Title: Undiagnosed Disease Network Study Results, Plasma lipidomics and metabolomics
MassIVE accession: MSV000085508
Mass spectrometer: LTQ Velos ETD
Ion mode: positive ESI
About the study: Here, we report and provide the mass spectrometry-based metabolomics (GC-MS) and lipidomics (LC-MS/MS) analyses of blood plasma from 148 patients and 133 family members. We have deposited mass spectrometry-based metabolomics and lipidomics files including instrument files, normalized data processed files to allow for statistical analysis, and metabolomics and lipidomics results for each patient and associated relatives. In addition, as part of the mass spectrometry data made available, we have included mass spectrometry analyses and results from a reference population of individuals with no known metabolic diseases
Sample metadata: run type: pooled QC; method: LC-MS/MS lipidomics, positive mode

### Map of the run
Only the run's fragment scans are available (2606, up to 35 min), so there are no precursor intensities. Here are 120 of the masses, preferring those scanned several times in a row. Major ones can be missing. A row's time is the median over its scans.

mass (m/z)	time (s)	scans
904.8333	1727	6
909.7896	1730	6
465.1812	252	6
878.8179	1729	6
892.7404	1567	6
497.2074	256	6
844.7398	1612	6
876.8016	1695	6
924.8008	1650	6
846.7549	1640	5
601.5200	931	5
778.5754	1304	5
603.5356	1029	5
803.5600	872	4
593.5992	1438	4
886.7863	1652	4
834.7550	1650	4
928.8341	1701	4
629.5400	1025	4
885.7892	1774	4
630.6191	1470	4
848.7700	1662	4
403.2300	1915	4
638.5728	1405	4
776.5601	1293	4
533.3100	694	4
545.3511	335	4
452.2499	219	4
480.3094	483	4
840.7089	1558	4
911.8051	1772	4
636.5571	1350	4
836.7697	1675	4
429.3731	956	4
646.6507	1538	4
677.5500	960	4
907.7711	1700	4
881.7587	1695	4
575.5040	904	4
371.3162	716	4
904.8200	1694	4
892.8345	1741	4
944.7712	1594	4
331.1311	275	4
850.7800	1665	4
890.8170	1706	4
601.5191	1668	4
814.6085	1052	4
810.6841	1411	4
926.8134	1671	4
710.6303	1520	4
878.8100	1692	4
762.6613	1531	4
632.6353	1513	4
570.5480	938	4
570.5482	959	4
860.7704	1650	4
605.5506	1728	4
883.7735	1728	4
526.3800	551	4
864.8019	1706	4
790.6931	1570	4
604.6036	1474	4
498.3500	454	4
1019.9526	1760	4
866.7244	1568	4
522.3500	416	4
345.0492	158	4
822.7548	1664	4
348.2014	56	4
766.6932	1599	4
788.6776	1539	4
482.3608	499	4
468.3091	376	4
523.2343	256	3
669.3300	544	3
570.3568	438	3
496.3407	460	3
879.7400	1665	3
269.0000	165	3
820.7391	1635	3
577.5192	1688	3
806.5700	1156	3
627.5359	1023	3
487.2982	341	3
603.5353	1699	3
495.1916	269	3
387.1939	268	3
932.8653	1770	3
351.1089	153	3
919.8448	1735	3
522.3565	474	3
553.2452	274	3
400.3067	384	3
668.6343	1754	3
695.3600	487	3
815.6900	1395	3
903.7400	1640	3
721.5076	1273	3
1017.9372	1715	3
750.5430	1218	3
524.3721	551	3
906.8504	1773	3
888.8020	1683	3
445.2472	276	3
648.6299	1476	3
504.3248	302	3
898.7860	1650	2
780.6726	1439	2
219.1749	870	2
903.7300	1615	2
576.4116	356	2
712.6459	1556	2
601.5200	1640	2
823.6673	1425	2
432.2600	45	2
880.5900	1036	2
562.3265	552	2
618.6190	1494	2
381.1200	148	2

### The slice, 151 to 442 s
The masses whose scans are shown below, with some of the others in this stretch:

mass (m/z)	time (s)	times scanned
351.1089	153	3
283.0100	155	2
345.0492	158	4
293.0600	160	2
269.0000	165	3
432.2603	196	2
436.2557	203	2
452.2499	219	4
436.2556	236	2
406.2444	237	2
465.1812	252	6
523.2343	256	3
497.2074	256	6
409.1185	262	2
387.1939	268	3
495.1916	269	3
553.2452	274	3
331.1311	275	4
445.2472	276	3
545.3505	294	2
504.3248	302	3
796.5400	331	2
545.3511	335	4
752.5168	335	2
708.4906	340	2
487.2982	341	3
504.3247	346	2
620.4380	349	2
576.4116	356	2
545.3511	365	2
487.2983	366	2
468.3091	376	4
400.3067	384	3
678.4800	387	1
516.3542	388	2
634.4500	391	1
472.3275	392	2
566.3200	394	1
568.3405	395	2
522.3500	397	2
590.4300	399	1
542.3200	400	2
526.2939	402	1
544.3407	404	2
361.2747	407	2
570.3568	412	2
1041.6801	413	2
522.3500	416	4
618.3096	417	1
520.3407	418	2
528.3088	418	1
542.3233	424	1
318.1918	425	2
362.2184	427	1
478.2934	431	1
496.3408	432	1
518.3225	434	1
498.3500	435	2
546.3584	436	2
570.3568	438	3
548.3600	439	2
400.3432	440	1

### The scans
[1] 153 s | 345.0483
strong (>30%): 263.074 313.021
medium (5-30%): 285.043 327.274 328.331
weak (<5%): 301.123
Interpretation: Ranked ion formulas (unconfirmed): C8H20NaO9P2+ 0.52. Top candidate: [M+Na]+ of C8H20O9P2. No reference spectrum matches.

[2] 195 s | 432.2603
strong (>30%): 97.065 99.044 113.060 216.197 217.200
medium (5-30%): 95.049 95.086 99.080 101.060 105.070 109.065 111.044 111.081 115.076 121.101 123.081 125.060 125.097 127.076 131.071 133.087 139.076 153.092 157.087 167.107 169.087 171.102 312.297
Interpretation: Ranked ion formulas (unconfirmed): C21H38NO8+ 0.71; C22H42NO3S2+ 0.11. Top candidate: [M+NH4]+ of C21H34O8. If C21H38NO8+: fragment formulas: 216.197 C12H26NO2+, 171.102 C9H15O3+, 169.087 C9H13O3+, 167.107 C10H15O2+, 157.087 C8H13O3+, 153.092 C9H13O2+, 139.076 C8H11O2+, 133.087 C6H13O3+, 131.071 C6H11O3+, 127.076 C7H11O2+, 125.097 C8H13O+, 125.060 C7H9O2+, 123.081 C8H11O+, 121.101 C9H13+, 115.076 C6H11O2+, 113.060 C6H9O2+, 111.081 C7H11O+, 111.044 C6H7O2+, 109.065 C7H9O+, 105.070 C8H9+, 101.060 C5H9O2+, 99.080 C6H11O+, 99.044 C5H7O2+, 97.065 C6H9O+, 95.086 C7H11+, 95.049 C6H7O+. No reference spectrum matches.

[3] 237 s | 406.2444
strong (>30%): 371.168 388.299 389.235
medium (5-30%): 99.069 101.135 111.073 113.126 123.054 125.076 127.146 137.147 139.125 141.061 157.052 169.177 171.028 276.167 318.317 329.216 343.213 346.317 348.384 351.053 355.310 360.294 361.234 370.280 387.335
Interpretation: Tentative composition C19H36NO8+. A better scan would help confirm this.

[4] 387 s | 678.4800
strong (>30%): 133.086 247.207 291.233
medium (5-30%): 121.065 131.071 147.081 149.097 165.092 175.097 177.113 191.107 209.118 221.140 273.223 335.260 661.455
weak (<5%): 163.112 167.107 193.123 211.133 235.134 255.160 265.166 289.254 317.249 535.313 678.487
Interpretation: Tentatively CCCCCCCCCc1ccc(OCCOCCOCCOCCOCCOCCOCCOCCOCCOCCO)cc1 or a related isomer (C35H64O11, [M+NH4]+). Estimated probability 0.53. Class: Phenol ethers.
Assigned peaks: 121.065 C8H9O+; 131.071 C6H11O3+; 133.086 C6H13O3+; 147.081 C10H11O+; 149.097 C10H13O+; 165.092 C10H13O2+; 175.097 C8H15O4+; 177.113 C8H17O4+; 191.107 C12H15O2+; 193.123 C12H17O2+; 209.118 C12H17O3+; 211.133 C12H19O3+; 221.140 C10H21O5+; 247.207 C17H27O+; 273.223 C19H29O+; 291.233 C19H31O2+; 335.260 C21H35O3+; 661.455 C35H65O11+; 678.487 C35H68NO11+ precursor
Possible structures for C35H64O11 [M+NH4]+ (probability): CCCCCCCCCc1ccc(OCCOCCOCCOCCOCCOCCOCCOCCOCCOCCO)cc1, p=0.34; CC(C)CC(C)CC(C)c1ccc(OCCOCCOCCOCCOCCOCCOCCOCCOCCOCCO)cc1, p=0.06; CCC(C)CCC(CC)c1ccc(OCCOCCOCCOCCOCCOCCOCCOCCOCCOCCO)cc1, p=0.06; CCCCCCC(C)(C)c1ccc(OCCOCCOCCOCCOCCOCCOCCOCCOCCOCCO)cc1, p=0.04; CC(C)CCCCCCc1ccc(OCCOCCOCCOCCOCCOCCOCCOCCOCCOCCO)cc1, p=0.03; none of these, p=0.47

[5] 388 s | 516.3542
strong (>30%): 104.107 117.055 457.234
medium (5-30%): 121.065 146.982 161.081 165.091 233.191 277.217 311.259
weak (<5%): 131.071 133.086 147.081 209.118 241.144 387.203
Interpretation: Ion formula C27H50NO8+; adduct and structure open. Estimated probability 0.94. Class: Benzene and substituted derivatives.
Assigned peaks: 117.055 C5H9O3+; 121.065 C8H9O+; 161.081 C7H13O4+; 165.091 C10H13O2+; 209.118 C12H17O3+; 233.191 C16H25O+; 277.217 C18H29O2+; 311.259 C19H35O3+

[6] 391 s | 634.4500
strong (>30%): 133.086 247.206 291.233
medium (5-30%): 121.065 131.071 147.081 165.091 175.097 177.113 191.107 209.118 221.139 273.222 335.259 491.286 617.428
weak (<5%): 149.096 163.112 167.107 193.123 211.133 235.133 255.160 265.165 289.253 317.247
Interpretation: Tentatively Nonoxynol-9, CCCCCCCCCc1ccc(OCCOCCOCCOCCOCCOCCOCCOCCOCCO)cc1 (C33H60O10, [M+NH4]+). Estimated probability 0.52. Class: Phenol ethers.
Assigned peaks: 121.065 C8H9O+; 131.071 C6H11O3+; 133.086 C6H13O3+; 147.081 C10H11O+; 149.096 C10H13O+; 165.091 C10H13O2+; 175.097 C8H15O4+; 177.113 C8H17O4+; 191.107 C12H15O2+; 209.118 C12H17O3+; 211.133 C12H19O3+; 221.139 C10H21O5+; 247.206 C17H27O+; 273.222 C19H29O+; 291.233 C19H31O2+; 335.259 C21H35O3+; 491.286 C24H43O10+; 617.428 C33H61O10+
Possible structures for C33H60O10 [M+NH4]+ (probability): Nonoxynol-9, CCCCCCCCCc1ccc(OCCOCCOCCOCCOCCOCCOCCOCCOCCO)cc1, p=0.52; CCC(C)CCC(CC)c1ccc(OCCOCCOCCOCCOCCOCCOCCOCCOCCO)cc1, p=0.07; CCC(C)CC(C)(CC)c1ccc(OCCOCCOCCOCCOCCOCCOCCOCCOCCO)cc1, p=0.06; CCCCCCC(C)(C)c1ccc(OCCOCCOCCOCCOCCOCCOCCOCCOCCO)cc1, p=0.05; none of these, p=0.30

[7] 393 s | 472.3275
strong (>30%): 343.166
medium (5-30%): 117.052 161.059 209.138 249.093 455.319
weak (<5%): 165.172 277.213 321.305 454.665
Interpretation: Ion formula C25H46NO7+; adduct and structure open. A better scan would help confirm this. Some main peaks are unassigned, so the spectrum may be mixed.

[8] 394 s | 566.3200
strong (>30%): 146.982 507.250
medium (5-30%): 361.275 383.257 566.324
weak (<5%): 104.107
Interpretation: Probably LPC 20:4, C28H50NO7P, as [M+Na]+. Estimated probability 0.89.
Assigned peaks: 146.982 C2H5NaO4P+; 361.275 C23H37O3+; 507.250 C25H41NaO7P+; 566.324 C28H50NNaO7P+ precursor

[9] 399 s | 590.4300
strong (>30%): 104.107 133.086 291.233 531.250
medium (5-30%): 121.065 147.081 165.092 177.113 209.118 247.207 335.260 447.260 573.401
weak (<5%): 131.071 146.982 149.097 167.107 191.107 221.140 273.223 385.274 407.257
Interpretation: Ion formula C31H60NO9+; adduct and structure open. Estimated probability 0.98.
Assigned peaks: 121.065 C8H9O+; 147.081 C10H11O+; 165.092 C10H13O2+; 209.118 C12H17O3+; 247.207 C17H27O+; 291.233 C19H31O2+; 447.260 C22H39O9+; 573.401 C31H57O9+

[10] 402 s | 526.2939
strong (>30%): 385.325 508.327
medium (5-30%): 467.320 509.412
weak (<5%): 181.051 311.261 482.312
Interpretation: Tentative composition C30H36N7O2+. A better scan would help confirm this. Some main peaks are unassigned, so the spectrum may be mixed.

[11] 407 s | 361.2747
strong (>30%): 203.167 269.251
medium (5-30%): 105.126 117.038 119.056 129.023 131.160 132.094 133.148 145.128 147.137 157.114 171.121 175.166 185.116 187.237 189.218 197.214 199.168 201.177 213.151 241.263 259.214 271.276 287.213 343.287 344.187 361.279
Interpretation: Tentative composition C23H37O3+. A better scan would help confirm this. Some main peaks are unassigned, so the spectrum may be mixed.

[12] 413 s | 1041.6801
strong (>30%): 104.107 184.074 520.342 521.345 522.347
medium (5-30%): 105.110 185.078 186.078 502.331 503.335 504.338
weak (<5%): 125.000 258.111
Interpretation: Tentative composition C52H101N2O14P2+. What was isolated is the M+2 isotope of that ion. Estimated probability 0.78.

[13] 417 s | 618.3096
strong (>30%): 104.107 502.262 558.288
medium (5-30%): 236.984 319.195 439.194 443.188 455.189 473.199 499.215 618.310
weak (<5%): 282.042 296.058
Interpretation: Mass differences fit C2H4O2 to 558.288. Low-mass fragments fit 104.107 C5H14NO+. Commonly read as 104.107 (choline), though other structures fit. Formula: undetermined. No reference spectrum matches.

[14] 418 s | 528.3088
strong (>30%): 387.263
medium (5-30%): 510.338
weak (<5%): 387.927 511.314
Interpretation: Tentative composition C30H38N7O2+. A better scan would help confirm this. Estimated probability 0.77.
Assigned peaks: 387.263 C21H33N5O2+•

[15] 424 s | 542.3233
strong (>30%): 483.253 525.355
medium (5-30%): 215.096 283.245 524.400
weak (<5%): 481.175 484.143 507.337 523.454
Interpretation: Ion formula C26H50NNaO7P+; adduct and structure open. A better scan would help confirm this.

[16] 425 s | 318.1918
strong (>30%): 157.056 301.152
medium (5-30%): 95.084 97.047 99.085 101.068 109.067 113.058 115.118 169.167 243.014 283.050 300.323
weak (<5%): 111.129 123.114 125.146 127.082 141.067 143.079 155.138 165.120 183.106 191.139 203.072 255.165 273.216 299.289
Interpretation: Ion formula C15H28NO6+; adduct and structure open. A better scan would help confirm this.

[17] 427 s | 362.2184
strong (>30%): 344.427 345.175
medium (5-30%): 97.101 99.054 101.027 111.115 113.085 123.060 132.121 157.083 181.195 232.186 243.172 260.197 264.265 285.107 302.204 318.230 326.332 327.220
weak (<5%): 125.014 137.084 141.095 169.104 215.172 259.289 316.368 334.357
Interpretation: Tentative composition C17H32NO7+. A better scan would help confirm this. Some main peaks are unassigned, so the spectrum may be mixed.

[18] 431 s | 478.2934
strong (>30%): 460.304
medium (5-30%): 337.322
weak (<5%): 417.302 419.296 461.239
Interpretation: Ion formula C23H45NO7P+; adduct and structure open. A better scan would help confirm this. Some main peaks are unassigned, so the spectrum may be mixed.

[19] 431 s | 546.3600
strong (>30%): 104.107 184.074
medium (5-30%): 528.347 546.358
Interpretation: Probably LPC 20:3, C28H52NO7P, as [M+H]+. Estimated probability 0.72.
Assigned peaks: 104.107 C5H14NO+; 184.074 C5H15NO4P+; 528.347 C28H51NO6P+; 546.358 C28H53NO7P+ precursor

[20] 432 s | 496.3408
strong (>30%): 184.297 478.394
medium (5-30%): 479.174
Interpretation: Tentative composition C24H51NO7P+. Some main peaks are unassigned, so the spectrum may be mixed.

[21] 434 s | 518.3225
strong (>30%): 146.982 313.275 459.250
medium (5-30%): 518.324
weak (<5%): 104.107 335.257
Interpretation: A weak lead: LPC 16:0, C24H50NO7P, [M+Na]+. Estimated probability 0.64.
Assigned peaks: 146.982 C2H5NaO4P+; 313.275 C19H37O3+; 459.250 C21H41NaO7P+; 518.324 C24H50NNaO7P+ precursor

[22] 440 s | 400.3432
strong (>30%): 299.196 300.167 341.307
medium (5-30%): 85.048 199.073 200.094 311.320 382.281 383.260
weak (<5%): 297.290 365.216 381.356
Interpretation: Ion formula C23H46NO4+; adduct and structure open.

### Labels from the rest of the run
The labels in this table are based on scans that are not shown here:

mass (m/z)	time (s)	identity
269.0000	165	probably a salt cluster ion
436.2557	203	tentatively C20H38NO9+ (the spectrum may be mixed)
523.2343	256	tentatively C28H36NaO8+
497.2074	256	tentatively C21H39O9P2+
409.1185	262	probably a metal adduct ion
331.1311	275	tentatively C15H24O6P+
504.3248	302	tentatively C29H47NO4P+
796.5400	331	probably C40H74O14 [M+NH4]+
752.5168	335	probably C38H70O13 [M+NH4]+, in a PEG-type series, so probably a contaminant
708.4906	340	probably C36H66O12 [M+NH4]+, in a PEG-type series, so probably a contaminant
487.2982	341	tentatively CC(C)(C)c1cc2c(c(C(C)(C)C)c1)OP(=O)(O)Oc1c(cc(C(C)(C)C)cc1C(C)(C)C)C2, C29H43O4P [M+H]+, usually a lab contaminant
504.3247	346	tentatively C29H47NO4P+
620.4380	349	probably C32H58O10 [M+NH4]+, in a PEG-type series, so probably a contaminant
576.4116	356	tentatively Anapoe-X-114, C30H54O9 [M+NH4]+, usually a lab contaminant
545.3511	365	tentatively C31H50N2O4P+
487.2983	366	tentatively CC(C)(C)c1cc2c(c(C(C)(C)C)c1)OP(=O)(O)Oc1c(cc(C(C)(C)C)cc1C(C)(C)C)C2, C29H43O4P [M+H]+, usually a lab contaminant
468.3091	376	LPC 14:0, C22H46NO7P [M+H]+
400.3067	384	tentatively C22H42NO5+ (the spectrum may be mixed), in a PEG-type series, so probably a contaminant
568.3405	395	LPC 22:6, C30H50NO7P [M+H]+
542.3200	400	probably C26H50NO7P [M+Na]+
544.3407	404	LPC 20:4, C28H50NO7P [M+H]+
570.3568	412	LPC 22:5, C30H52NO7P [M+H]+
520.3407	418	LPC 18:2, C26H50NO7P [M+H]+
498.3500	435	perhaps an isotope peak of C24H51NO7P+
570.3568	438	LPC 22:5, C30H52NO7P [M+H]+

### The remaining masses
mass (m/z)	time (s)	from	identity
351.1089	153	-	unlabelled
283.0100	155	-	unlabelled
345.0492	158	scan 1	unlabelled
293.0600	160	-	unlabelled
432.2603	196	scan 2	unlabelled
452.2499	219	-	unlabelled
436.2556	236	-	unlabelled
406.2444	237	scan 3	tentatively C19H36NO8+
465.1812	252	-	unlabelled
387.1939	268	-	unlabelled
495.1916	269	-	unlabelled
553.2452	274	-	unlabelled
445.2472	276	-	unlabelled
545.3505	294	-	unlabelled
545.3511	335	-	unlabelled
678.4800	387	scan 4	tentatively CCCCCCCCCc1ccc(OCCOCCOCCOCCOCCOCCOCCOCCOCCOCCO)cc1 or an isomer, C35H64O11 [M+NH4]+, usually a lab contaminant
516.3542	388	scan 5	C27H50NO8+
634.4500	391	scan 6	tentatively Nonoxynol-9, C33H60O10 [M+NH4]+, usually a lab contaminant
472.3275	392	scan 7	probably C25H46NO7+ (the spectrum may be mixed)
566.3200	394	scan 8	likely LPC 20:4, C28H50NO7P [M+Na]+
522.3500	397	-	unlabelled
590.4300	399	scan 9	C31H60NO9+
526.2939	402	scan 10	tentatively C30H36N7O2+ (the spectrum may be mixed)
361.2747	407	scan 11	tentatively C23H37O3+ (the spectrum may be mixed)
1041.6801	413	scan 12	perhaps an isotope peak of C52H101N2O14P2+
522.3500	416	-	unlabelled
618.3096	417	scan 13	unlabelled
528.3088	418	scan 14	tentatively C30H38N7O2+
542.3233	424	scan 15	probably C26H50NNaO7P+
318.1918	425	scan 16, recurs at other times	probably C15H28NO6+ (perhaps background, or a peak's tail)
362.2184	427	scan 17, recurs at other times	tentatively C17H32NO7+ (the spectrum may be mixed) (perhaps background, or a peak's tail)
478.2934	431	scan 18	probably C23H45NO7P+ (the spectrum may be mixed)
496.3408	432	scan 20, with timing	probably [M+H]+ of the molecule that gives 518.3225 (tentatively LPC 16:0)
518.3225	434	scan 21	tentatively LPC 16:0, C24H50NO7P [M+Na]+
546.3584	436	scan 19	likely LPC 20:3, C28H52NO7P [M+H]+
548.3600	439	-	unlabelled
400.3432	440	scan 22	probably C23H46NO4+

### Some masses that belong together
- At 434 s, 2 masses probably come from one molecule, tentatively LPC 16:0 (C24H50NO7P): 518.3225 [M+Na]+ and 496.3408 [M+H]+.